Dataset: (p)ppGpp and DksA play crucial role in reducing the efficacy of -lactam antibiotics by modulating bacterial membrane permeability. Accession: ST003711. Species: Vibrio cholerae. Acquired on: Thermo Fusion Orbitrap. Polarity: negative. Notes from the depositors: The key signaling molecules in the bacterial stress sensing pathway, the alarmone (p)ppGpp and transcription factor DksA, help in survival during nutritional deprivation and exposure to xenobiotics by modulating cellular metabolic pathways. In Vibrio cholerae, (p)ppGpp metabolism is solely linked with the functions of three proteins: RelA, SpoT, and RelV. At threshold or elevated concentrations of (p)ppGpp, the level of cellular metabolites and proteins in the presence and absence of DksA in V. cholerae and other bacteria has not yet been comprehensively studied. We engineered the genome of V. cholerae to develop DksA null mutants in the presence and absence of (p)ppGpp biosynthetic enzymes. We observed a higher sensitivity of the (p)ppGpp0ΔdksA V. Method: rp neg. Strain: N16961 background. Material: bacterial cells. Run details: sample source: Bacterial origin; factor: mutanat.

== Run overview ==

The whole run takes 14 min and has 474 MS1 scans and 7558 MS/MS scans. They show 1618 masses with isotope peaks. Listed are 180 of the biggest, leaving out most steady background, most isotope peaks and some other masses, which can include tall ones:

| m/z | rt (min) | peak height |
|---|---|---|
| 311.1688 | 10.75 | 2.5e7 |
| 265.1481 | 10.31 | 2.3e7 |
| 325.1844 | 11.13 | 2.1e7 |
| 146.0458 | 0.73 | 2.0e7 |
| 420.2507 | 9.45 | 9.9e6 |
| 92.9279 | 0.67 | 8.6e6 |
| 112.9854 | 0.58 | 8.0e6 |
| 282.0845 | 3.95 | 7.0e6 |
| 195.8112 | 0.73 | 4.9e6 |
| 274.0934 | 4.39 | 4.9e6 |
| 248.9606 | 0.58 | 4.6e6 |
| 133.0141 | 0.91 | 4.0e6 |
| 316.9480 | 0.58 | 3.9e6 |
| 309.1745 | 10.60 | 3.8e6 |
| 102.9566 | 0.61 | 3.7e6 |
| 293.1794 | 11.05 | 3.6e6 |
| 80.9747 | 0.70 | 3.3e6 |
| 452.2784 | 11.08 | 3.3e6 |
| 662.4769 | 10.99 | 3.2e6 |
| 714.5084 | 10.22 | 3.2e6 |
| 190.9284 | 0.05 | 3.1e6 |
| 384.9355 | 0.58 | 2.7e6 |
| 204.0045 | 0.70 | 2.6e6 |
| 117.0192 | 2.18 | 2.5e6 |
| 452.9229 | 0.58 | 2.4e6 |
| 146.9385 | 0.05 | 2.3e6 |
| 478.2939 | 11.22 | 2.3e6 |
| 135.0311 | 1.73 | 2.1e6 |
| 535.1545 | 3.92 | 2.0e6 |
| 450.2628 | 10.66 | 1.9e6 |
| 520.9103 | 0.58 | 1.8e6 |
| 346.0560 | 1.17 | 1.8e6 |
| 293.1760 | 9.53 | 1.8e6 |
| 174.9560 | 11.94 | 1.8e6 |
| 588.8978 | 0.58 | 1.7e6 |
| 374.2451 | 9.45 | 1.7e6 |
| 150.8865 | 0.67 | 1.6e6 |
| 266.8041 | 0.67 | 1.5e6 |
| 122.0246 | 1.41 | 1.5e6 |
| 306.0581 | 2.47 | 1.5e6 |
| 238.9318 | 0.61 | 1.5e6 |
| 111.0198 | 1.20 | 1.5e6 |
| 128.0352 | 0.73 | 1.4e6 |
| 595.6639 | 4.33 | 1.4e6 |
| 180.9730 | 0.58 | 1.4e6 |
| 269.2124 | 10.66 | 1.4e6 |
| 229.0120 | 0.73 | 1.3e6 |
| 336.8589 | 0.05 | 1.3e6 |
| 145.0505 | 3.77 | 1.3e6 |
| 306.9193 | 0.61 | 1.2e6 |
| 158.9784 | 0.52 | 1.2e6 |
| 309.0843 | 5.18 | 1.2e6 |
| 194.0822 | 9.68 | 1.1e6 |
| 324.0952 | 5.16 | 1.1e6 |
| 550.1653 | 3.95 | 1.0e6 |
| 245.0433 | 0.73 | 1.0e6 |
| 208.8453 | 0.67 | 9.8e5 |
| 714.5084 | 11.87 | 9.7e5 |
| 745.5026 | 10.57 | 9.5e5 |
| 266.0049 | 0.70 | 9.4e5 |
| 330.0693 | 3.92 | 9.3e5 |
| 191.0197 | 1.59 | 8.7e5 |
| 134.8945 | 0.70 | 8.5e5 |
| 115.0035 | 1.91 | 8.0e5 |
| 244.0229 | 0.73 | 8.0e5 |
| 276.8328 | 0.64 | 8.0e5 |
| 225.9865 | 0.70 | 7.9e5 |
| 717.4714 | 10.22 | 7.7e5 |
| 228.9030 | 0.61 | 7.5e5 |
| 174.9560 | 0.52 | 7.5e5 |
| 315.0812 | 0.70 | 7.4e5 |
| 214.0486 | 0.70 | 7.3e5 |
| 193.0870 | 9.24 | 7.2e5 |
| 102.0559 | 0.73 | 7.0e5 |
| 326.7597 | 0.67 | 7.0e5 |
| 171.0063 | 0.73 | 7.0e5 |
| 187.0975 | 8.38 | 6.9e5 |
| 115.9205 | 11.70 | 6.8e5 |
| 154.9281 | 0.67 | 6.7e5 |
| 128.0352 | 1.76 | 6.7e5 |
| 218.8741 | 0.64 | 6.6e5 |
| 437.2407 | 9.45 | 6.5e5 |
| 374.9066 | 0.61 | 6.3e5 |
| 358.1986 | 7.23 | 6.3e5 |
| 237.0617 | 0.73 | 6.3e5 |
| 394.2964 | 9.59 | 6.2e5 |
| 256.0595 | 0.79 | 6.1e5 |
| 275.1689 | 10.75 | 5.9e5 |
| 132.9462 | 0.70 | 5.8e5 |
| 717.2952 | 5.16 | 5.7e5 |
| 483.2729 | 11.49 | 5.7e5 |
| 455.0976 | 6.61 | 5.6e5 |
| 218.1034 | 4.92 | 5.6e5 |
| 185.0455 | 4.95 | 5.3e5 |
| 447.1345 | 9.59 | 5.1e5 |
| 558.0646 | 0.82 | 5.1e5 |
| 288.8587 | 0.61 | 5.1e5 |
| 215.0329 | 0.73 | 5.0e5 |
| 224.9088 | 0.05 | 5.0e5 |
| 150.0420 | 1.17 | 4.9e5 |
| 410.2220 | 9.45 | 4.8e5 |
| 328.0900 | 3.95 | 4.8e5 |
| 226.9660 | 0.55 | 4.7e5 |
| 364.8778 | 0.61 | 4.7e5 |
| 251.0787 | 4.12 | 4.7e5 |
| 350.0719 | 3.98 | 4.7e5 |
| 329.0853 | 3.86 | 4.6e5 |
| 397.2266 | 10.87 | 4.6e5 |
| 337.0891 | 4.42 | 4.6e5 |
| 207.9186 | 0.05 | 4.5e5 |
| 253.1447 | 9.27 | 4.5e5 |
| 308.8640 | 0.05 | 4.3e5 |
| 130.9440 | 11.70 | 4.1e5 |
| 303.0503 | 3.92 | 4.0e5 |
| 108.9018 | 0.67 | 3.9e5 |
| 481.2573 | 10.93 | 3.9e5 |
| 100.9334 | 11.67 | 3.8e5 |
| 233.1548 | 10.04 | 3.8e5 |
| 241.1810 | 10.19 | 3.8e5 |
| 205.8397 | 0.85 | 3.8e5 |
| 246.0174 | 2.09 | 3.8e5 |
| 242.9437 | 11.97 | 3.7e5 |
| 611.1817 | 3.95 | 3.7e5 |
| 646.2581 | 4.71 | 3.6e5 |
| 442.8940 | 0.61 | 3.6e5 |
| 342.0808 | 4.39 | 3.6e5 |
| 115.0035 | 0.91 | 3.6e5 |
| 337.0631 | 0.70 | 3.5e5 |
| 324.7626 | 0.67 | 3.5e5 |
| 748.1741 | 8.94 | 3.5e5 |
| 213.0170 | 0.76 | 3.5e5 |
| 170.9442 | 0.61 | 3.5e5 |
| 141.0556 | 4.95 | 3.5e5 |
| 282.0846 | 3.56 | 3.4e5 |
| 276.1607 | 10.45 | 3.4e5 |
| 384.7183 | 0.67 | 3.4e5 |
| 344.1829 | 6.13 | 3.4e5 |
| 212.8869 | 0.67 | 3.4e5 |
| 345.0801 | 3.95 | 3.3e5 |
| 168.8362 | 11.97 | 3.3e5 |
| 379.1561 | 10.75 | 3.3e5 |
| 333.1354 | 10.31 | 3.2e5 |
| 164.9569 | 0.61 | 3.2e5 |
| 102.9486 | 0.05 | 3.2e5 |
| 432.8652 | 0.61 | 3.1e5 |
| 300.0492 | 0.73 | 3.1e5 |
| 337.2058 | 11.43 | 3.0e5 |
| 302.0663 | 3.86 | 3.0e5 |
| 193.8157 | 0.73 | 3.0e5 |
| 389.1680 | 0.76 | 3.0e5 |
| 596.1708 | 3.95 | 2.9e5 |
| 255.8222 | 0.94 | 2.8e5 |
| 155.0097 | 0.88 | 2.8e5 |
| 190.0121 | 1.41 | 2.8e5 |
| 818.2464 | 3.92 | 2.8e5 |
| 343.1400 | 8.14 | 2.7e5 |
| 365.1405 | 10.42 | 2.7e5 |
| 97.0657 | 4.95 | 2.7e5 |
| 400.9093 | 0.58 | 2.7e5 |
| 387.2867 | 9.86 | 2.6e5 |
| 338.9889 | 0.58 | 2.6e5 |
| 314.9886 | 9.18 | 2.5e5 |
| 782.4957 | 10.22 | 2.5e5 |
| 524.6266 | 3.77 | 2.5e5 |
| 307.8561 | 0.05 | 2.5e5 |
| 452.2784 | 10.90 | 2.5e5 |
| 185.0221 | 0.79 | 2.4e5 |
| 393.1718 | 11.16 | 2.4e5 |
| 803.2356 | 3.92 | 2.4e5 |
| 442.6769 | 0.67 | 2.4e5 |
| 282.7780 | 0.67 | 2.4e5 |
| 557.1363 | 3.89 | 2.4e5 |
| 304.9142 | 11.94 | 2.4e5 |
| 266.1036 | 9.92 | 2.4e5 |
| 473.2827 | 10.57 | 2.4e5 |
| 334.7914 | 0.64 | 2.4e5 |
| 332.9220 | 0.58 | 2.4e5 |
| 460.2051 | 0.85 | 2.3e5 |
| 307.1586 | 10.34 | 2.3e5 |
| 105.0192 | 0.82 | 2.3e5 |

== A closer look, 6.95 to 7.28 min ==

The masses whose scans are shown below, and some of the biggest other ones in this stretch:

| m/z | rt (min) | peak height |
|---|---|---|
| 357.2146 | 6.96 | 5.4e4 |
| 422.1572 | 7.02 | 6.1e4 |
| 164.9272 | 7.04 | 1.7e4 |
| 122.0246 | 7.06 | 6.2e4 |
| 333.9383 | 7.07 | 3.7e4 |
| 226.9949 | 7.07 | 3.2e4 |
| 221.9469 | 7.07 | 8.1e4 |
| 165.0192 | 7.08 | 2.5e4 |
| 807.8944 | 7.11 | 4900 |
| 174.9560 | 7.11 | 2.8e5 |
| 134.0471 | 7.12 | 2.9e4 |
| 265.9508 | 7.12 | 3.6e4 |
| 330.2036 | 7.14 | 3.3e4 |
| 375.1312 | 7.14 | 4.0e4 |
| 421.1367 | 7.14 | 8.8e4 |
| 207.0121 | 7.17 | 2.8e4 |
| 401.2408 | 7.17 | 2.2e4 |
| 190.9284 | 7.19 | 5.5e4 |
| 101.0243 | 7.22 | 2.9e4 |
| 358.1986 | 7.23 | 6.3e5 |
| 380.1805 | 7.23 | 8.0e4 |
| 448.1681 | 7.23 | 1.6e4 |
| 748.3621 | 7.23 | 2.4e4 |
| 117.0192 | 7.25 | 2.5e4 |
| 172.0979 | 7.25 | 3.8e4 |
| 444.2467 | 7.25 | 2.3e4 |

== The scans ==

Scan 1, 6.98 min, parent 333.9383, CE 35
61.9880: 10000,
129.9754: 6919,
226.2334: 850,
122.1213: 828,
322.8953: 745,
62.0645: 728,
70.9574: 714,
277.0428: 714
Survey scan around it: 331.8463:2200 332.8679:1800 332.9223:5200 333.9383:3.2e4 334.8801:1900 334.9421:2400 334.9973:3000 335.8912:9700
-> Reads as salt cluster ion (C4NO7F6Na2-). This scan alone may not settle the call. (p = 0.95)

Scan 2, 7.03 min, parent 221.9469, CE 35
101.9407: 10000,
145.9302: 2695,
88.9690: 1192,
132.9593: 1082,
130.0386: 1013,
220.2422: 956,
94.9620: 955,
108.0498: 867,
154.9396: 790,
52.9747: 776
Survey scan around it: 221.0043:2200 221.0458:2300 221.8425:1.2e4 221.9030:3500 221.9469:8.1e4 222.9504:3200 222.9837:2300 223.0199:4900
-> Reads as inorganic or metal-containing ion. (p = 0.80)

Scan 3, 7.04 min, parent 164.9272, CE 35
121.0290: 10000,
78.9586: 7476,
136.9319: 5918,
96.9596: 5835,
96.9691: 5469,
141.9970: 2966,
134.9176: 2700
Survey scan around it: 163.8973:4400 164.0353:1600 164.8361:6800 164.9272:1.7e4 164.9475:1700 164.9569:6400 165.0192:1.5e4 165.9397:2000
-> Reads as inorganic or metal-containing ion. (p = 0.80) The spectrum may be mixed.

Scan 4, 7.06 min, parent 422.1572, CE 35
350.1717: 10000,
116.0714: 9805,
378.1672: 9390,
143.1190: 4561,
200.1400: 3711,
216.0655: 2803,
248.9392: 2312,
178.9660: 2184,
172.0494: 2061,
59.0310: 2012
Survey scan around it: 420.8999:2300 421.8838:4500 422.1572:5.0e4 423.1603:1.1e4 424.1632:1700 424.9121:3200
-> Mass differences fit CO2 to 378.1672.

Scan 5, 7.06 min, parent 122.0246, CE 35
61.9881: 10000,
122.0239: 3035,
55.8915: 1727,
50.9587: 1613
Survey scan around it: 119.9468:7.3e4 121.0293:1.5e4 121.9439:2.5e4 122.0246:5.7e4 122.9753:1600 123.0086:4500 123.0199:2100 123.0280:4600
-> Best ion formula, uncertain: C6H4NO2-. This scan alone may not settle the call. Some main peaks are unassigned, so the spectrum may be mixed.

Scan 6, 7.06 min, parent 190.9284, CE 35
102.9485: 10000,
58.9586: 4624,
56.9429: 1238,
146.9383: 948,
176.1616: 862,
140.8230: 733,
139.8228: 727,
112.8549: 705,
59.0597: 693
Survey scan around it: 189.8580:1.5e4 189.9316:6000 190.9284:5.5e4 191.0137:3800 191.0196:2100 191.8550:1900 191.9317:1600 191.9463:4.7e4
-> Reads as inorganic or metal-containing ion. (p = 0.80)

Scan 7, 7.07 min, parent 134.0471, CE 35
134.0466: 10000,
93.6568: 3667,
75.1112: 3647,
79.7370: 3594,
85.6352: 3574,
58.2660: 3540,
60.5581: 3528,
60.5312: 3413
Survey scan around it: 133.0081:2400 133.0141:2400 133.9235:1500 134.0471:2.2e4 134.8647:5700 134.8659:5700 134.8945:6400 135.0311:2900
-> Best ion formula, uncertain: C5H4N5-. This scan alone may not settle the call. Some main peaks are unassigned, so the spectrum may be mixed.

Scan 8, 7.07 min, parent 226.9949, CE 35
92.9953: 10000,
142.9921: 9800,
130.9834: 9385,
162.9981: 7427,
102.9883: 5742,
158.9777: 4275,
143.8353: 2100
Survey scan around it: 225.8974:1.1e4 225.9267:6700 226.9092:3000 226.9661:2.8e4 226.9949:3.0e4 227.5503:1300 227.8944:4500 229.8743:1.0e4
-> The ion is C5H2F7O2-. (p = 0.99).
Fragment ions:
m/z 92.9953 C3F3-
m/z 142.9921 C4F5- (loss of CH2F2O2)
m/z 162.9981 C4HF6- (loss of CHFO2)

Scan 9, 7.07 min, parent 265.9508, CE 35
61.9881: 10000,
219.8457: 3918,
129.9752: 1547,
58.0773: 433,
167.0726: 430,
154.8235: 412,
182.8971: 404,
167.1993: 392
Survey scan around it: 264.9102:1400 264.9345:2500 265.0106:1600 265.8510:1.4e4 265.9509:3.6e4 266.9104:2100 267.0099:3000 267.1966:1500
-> Reads as salt cluster ion (C3H3NO9Na3-). (p = 0.97)

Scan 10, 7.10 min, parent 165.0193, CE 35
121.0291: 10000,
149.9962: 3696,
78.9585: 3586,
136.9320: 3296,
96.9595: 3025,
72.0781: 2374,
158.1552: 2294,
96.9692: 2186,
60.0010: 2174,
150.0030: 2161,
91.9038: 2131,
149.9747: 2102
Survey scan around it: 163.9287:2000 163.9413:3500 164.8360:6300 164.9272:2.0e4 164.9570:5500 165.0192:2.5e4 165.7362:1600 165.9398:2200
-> Likely formula C8H6O4 ([M-H]-, ion C8H5O4-). Some main peaks are unassigned, so the spectrum may be mixed. The spectrum may be mixed.

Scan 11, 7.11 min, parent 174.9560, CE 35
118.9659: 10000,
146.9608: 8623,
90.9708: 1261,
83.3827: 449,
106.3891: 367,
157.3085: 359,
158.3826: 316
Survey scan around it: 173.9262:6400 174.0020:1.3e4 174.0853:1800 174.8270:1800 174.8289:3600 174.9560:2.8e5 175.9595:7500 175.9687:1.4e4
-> Reads as calcium adduct ion (CaC3H3O6-). (p = 0.89)

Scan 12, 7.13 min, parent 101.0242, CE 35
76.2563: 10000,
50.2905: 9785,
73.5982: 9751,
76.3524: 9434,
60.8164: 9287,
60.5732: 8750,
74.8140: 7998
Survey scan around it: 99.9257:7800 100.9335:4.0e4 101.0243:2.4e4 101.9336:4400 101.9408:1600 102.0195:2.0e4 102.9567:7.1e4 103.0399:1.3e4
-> The ion is C4H5O3-. This scan alone may not settle the call. Some main peaks are unassigned, so the spectrum may be mixed. The spectrum may be mixed.

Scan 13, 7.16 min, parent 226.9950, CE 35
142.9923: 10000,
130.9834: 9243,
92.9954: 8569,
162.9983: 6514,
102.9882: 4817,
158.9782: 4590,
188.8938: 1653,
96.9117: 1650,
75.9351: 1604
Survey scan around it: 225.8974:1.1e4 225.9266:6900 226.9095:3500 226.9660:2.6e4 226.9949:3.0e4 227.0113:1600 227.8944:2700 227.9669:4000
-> The ion is C5H2F7O2-. (p = 0.99).
Fragment ions:
m/z 92.9954 C3F3-
m/z 142.9923 C4F5- (loss of CH2F2O2)
m/z 162.9983 C4HF6- (loss of CHFO2)

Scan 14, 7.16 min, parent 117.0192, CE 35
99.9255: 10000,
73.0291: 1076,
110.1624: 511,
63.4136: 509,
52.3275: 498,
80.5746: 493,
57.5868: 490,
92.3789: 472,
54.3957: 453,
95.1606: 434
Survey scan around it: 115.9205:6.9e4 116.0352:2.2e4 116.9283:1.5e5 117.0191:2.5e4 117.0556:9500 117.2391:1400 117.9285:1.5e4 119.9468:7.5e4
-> The ion is C4H5O4-. Some main peaks are unassigned, so the spectrum may be mixed. The spectrum may be mixed.

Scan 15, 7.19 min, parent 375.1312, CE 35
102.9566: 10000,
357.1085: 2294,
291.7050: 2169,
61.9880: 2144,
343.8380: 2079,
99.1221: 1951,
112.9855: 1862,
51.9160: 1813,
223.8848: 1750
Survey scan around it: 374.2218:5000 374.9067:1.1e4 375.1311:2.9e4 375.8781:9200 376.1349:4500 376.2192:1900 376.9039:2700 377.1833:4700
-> The ion is C17H19N4O6-. Another ion of the same compound would help confirm this. Some main peaks are unassigned, so the spectrum may be mixed.

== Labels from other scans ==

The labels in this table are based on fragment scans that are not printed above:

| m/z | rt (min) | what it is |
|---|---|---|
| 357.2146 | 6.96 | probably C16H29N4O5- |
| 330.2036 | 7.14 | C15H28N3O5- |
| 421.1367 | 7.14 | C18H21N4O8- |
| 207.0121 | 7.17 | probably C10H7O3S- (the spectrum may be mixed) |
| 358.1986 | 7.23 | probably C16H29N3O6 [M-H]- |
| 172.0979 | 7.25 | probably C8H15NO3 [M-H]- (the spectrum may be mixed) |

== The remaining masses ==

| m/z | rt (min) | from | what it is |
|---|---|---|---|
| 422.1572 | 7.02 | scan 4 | unknown |
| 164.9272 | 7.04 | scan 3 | probably an inorganic or metal-containing ion |
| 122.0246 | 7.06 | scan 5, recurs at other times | tentatively C6H4NO2- (the spectrum may be mixed) (perhaps background, or a peak's tail) |
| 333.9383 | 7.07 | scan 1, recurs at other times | probably a salt cluster ion (perhaps background, or a peak's tail) |
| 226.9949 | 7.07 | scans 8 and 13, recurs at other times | C5H2F7O2- (perhaps background, or a peak's tail) |
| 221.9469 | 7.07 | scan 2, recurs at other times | probably an inorganic or metal-containing ion (perhaps background, or a peak's tail) |
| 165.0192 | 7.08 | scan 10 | probably C8H6O4 [M-H]- (the spectrum may be mixed) |
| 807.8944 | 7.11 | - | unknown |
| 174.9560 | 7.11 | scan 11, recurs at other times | probably a calcium adduct ion (perhaps background, or a peak's tail) |
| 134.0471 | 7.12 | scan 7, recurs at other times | tentatively C5H4N5- (the spectrum may be mixed) (perhaps background, or a peak's tail) |
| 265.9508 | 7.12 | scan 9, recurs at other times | probably a salt cluster ion (perhaps background, or a peak's tail) |
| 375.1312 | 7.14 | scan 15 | probably C17H19N4O6- (the spectrum may be mixed) |
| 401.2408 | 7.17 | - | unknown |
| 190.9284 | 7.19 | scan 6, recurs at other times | probably an inorganic or metal-containing ion (perhaps background, or a peak's tail) |
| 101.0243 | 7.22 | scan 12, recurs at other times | probably C4H5O3- (the spectrum may be mixed) (perhaps background, or a peak's tail) |
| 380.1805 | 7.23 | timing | probably [M+Na-2H]- of the molecule that gives 358.1986 (C16H29N3O6) |
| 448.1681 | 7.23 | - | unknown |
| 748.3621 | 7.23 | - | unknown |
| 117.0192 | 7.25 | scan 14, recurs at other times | probably C4H5O4- (the spectrum may be mixed) (perhaps background, or a peak's tail) |
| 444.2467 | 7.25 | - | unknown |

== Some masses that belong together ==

- At 7.23 min, 2 masses probably come from one molecule, C16H29N3O6: 358.1986 [M-H]- and 380.1805 [M+Na-2H]-.